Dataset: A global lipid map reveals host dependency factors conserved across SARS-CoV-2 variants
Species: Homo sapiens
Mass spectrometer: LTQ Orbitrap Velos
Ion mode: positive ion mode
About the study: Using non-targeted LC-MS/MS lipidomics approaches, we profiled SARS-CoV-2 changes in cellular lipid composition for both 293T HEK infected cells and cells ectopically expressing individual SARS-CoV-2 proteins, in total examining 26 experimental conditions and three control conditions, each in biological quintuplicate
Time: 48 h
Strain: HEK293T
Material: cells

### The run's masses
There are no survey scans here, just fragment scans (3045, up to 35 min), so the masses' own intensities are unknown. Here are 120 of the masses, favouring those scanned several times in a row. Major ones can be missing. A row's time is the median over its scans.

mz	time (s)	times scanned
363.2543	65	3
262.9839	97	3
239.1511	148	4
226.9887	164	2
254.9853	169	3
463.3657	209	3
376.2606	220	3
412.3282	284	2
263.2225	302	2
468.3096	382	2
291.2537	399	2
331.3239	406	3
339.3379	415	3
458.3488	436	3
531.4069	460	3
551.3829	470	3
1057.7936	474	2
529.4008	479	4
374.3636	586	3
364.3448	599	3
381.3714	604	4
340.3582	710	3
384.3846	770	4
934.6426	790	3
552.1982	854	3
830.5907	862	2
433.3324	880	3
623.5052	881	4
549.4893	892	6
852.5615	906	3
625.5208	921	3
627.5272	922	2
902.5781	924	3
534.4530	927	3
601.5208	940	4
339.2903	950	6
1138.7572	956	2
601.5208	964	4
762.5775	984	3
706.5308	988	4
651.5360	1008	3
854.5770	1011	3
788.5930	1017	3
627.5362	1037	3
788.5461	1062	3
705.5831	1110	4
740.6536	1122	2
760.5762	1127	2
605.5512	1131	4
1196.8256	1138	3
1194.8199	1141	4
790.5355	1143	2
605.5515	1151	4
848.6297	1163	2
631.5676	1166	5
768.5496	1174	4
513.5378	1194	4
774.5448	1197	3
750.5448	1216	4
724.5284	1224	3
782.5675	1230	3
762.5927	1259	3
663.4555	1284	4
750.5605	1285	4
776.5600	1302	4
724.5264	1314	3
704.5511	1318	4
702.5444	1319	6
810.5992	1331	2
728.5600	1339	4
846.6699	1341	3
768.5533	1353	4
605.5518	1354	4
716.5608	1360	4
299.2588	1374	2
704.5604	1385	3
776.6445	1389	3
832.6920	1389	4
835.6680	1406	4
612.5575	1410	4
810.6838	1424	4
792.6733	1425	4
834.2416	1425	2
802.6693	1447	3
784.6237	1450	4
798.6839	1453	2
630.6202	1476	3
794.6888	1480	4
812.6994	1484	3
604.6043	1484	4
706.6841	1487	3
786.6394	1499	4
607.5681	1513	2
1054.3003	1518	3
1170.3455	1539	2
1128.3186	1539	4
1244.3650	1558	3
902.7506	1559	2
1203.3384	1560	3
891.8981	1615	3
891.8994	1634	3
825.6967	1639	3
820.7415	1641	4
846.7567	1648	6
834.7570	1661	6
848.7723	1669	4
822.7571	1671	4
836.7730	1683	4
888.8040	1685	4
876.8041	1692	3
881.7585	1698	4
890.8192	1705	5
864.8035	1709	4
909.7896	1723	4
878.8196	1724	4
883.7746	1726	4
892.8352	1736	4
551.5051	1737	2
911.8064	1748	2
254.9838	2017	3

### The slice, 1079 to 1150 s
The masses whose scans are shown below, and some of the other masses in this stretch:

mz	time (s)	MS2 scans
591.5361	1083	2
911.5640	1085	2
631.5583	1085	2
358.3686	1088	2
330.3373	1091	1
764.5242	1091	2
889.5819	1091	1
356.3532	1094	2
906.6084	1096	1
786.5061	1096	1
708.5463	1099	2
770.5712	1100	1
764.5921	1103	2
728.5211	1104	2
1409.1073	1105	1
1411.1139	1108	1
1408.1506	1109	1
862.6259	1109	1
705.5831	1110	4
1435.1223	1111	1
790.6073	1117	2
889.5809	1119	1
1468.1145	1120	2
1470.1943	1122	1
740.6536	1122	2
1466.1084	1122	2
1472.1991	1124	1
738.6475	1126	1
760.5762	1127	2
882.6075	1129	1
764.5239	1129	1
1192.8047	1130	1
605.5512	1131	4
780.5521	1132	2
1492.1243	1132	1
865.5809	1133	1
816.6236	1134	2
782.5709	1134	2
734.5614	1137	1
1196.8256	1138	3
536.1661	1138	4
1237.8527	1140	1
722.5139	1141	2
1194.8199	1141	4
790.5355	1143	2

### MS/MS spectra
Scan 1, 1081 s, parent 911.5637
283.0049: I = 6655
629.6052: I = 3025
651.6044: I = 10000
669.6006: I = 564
Tentative composition C49H84O13P+. This scan alone may not settle the call.

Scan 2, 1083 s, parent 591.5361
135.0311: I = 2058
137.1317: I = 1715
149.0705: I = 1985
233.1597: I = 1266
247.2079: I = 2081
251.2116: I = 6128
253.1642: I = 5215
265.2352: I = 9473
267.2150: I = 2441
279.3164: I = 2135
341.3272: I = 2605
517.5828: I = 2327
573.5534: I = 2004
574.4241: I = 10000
Tentative composition C38H71O4+. This scan alone may not settle the call. Much of the strong signal is not assigned to this ion.

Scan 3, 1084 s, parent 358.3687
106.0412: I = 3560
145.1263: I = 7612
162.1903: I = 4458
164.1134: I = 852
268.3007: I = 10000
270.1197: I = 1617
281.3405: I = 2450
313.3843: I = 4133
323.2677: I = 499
Composition C22H48NO2+; not identified further. Much of the strong signal is not assigned to this ion.

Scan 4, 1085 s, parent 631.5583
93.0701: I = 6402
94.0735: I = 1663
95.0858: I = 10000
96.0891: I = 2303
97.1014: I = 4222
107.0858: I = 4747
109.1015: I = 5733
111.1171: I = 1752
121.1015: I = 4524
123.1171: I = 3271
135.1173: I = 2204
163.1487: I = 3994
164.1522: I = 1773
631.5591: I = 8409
Ranked ion formulas (unconfirmed): C43H71N2O+, score 0.19. Small ions: 163.1487 C12H19+, 135.1173 C10H15+, 123.1171 C9H15+, 121.1015 C9H13+, 111.1171 C8H15+, 109.1015 C8H13+, 107.0858 C8H11+, 97.1014 C7H13+, 95.0858 C7H11+, 93.0701 C7H9+.

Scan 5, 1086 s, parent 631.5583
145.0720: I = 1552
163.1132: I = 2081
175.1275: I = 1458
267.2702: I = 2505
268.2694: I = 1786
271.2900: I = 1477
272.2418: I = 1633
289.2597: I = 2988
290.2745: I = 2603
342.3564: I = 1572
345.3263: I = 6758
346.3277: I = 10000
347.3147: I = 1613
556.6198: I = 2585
Not annotated.

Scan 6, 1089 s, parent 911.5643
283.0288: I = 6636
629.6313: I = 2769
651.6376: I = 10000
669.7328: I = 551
Tentative composition C47H85NaO13P+. This scan alone may not settle the call.

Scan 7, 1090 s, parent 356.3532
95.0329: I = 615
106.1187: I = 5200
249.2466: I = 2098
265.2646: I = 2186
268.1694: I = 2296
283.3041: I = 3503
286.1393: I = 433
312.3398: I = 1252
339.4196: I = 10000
Tentative composition C22H46NO2+. Much of the strong signal is not assigned to this ion.

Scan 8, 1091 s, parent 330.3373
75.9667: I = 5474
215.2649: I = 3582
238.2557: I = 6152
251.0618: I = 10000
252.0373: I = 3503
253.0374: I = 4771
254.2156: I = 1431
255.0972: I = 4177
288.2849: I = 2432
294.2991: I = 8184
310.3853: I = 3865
Tentative composition C20H44NO2+. Much of the strong signal is not assigned to this ion.

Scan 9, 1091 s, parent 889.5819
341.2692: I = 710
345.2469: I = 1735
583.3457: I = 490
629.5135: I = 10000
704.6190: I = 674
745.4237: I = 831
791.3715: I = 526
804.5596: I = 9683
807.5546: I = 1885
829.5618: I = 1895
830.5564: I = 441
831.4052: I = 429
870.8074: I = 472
A weak lead: PI 38:3, C47H85O13P, [M+H]+. This scan alone may not settle the call. (p = 0.69).
Fragment ions: 829.5618: C45H82O11P+ (C2H4O2 lost) | 807.5546: C46H80O9P+ | 629.5135: C40H69O5+ | 341.2692: C20H37O4+

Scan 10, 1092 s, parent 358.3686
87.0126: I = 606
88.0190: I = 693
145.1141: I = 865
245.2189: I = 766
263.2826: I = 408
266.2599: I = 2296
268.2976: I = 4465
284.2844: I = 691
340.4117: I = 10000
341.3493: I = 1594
Tentative composition C22H48NO2+.

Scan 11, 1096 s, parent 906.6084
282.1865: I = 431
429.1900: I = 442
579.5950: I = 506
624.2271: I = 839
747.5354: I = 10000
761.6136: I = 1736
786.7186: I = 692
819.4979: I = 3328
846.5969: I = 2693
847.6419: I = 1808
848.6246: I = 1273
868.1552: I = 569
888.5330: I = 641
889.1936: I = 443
A weak lead: PI 38:3, C47H85O13P, [M+NH4]+. This scan alone may not settle the call. (p = 0.69).
Fragment ions: 761.6136: C43H85O10+ | 747.5354: C44H76O7P+ | 429.1900: C17H34O10P+ | 282.1865: C19H24NO+

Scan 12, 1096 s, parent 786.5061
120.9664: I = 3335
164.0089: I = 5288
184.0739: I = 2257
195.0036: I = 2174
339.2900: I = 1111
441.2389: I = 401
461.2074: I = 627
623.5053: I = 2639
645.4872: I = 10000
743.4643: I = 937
Tentative composition C43H74NNaO8P+. (p = 0.80). Class: Glycerophospholipids.
Fragment ions: 743.4643: C41H69NaO8P+ (C2H5N lost) | 623.5053: C41H67O4+ | 461.2074: C23H35NaO6P+ | 441.2389: C21H39NaO6P+ | 339.2900: C21H39O3+ | 195.0036: C3H9NaO6P+ | 164.0089: C2H8NNaO4P+

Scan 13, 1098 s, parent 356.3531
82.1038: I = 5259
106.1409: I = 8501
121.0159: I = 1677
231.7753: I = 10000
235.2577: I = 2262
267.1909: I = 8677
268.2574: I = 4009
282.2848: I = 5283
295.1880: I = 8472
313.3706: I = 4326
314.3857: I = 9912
Tentative composition C22H46NO2+. Much of the strong signal is not assigned to this ion.

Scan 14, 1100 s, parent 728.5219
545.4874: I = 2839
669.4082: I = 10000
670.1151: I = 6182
Tentative composition C38H76NNaO8P+. This scan alone may not settle the call. Much of the strong signal is not assigned to this ion.

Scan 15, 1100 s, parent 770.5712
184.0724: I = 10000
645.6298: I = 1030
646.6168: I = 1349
Composition C43H81NO8P+; not identified further.

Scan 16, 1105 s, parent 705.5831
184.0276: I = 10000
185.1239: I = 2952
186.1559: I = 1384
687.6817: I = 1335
Tentative composition C47H77O4+. This scan alone may not settle the call. Much of the strong signal is not assigned to this ion.

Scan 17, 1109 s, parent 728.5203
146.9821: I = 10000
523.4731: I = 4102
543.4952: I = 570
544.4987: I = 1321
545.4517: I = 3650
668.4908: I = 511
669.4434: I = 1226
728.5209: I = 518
Likely formula C38H76NO8P ([M+Na]+, ion C38H76NNaO8P+). (p = 0.90). Class: Glycerophospholipids.
Fragment ions: 728.5209: C38H76NNaO8P+ precursor | 146.9821: C2H5NaO4P+

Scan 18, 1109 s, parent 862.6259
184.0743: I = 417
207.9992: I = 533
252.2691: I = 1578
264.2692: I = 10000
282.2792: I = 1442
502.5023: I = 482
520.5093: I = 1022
[M+H]+ of C46H87NO13. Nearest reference: Hex2Cer 18:1;O2/16:0; the fit is partial.
Fragment ions: 520.5093: C34H66NO2+ | 282.2792: C18H36NO+ | 264.2692: C18H34N+ | 252.2691: C17H34N+

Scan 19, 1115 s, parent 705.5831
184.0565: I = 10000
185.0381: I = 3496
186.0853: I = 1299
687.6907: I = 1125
Tentative composition C47H77O4+. This scan alone may not settle the call. Much of the strong signal is not assigned to this ion.

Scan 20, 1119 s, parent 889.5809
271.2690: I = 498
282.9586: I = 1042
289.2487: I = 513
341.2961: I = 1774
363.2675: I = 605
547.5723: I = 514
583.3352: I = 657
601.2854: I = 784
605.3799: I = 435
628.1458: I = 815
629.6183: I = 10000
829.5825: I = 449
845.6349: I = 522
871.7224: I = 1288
A weak lead: PI 38:3, C47H85O13P, [M+H]+. This scan alone may not settle the call. (p = 0.69).
Fragment ions: 363.2675: C19H40O4P+

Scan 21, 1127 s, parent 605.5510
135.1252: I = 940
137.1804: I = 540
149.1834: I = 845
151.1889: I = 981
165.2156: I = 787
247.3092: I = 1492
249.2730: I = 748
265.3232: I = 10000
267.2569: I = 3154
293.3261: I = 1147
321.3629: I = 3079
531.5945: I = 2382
Composition C39H73O4+; not identified further. This scan alone may not settle the call. Much of the strong signal is not assigned to this ion.

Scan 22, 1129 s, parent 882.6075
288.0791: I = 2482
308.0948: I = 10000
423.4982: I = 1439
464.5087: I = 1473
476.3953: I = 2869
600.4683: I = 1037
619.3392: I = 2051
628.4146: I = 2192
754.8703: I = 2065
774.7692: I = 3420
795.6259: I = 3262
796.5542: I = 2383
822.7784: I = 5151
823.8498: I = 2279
Tentative composition C45H89NO13P+. Another ion of the same compound would help confirm this.

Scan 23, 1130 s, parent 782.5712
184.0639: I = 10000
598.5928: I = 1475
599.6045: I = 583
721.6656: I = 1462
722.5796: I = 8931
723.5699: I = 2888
Tentative composition C44H81NO8P+. This scan alone may not settle the call.

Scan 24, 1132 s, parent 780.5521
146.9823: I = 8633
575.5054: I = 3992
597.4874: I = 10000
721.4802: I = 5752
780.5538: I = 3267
Likely formula C42H80NO8P ([M+Na]+, ion C42H80NNaO8P+). (p = 0.83). Class: Glycerophospholipids.
Fragment ions: 780.5538: C42H80NNaO8P+ precursor | 721.4802: C39H71NaO8P+ (C3H9N lost) | 575.5054: C37H67O4+ | 146.9823: C2H5NaO4P+

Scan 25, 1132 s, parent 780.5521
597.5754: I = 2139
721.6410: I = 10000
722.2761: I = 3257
Tentative composition C42H80NNaO8P+. Much of the strong signal is not assigned to this ion.

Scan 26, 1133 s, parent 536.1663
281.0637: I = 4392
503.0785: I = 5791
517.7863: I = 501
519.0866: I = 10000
Likely siloxane background ion. This scan alone may not settle the call. (p = 0.93)

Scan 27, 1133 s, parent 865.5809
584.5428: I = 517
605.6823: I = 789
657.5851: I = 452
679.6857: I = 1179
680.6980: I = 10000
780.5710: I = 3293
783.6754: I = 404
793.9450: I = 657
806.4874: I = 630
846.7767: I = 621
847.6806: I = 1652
Tentative composition C45H86O13P+. Another ion of the same compound would help confirm this. Much of the strong signal is not assigned to this ion.

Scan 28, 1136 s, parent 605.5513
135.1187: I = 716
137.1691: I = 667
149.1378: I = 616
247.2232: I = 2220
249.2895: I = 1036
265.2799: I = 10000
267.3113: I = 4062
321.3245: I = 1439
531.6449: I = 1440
Tentative composition C39H73O4+. Much of the strong signal is not assigned to this ion.

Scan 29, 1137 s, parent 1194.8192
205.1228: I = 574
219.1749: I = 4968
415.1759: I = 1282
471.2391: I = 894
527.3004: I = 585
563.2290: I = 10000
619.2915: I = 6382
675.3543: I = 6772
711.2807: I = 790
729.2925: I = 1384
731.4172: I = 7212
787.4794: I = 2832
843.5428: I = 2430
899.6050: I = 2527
Tentative composition C73H112NO12+. (p = 0.35).
Fragment ions: 899.6050: C56H83O9+ | 843.5428: C52H75O9+ | 787.4794: C48H67O9+ | 731.4172: C44H59O9+ | 729.2925: C41H45O12+ | 675.3543: C40H51O9+ | 471.2391: C27H35O7+ | 415.1759: C23H27O7+ | 219.1749: C15H23O+ | 205.1228: C13H17O2+

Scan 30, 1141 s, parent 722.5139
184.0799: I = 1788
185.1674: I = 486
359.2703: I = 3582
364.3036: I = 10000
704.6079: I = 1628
Tentative composition C41H73NO7P+. This scan alone may not settle the call.

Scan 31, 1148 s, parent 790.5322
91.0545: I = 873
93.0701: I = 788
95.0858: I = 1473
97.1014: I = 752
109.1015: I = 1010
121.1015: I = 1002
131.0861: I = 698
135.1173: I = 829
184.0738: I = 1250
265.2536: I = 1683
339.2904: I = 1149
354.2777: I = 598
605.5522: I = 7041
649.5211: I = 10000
Small ions: 135.1173 C10H15+, 131.0861 C10H11+, 121.1015 C9H13+, 109.1015 C8H13+, 97.1014 C7H13+, 95.0858 C7H11+, 93.0701 C7H9+, 91.0545 C7H7+.

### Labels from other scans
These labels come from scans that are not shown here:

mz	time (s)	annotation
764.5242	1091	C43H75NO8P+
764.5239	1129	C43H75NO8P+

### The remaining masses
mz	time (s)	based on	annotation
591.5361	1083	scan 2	tentatively C38H71O4+ (the spectrum may be mixed)
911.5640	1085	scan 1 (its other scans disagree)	tentatively C49H84O13P+
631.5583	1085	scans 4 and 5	unknown
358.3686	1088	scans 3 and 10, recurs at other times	probably C22H48NO2+ (the spectrum may be mixed) (perhaps background, or a peak's tail)
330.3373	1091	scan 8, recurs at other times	tentatively C20H44NO2+ (the spectrum may be mixed) (perhaps background, or a peak's tail)
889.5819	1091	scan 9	tentatively PI 38:3, C47H85O13P [M+H]+
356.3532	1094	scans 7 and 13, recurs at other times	tentatively C22H46NO2+ (the spectrum may be mixed) (perhaps background, or a peak's tail)
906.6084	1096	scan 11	tentatively PI 38:3, C47H85O13P [M+NH4]+
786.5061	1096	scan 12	tentatively C43H74NNaO8P+
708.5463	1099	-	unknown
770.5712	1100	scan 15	probably C43H81NO8P+
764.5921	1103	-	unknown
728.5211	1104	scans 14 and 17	probably C38H76NO8P [M+Na]+
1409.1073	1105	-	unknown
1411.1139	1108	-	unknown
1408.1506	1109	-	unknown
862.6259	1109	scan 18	tentatively Hex2Cer 18:1;O2/16:0 or an isomer, C46H87NO13 [M+H]+
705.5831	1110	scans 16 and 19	tentatively C47H77O4+ (the spectrum may be mixed)
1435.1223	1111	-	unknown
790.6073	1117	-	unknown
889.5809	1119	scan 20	tentatively PI 38:3, C47H85O13P [M+H]+
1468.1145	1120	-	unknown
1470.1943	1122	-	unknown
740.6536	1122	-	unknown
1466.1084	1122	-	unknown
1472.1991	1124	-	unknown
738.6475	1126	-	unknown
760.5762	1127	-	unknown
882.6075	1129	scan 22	tentatively C45H89NO13P+
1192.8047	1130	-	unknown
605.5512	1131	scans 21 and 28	probably C39H73O4+ (the spectrum may be mixed)
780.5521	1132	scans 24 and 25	probably C42H80NO8P [M+Na]+
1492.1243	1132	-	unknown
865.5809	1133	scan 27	tentatively C45H86O13P+ (the spectrum may be mixed)
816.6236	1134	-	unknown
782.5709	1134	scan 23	tentatively C44H81NO8P+
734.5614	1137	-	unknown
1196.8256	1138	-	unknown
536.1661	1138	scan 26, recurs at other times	probably a siloxane background ion (perhaps background, or a peak's tail)
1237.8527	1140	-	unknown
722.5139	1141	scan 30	tentatively C41H73NO7P+
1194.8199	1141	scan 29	tentatively C73H112NO12+
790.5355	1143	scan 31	unknown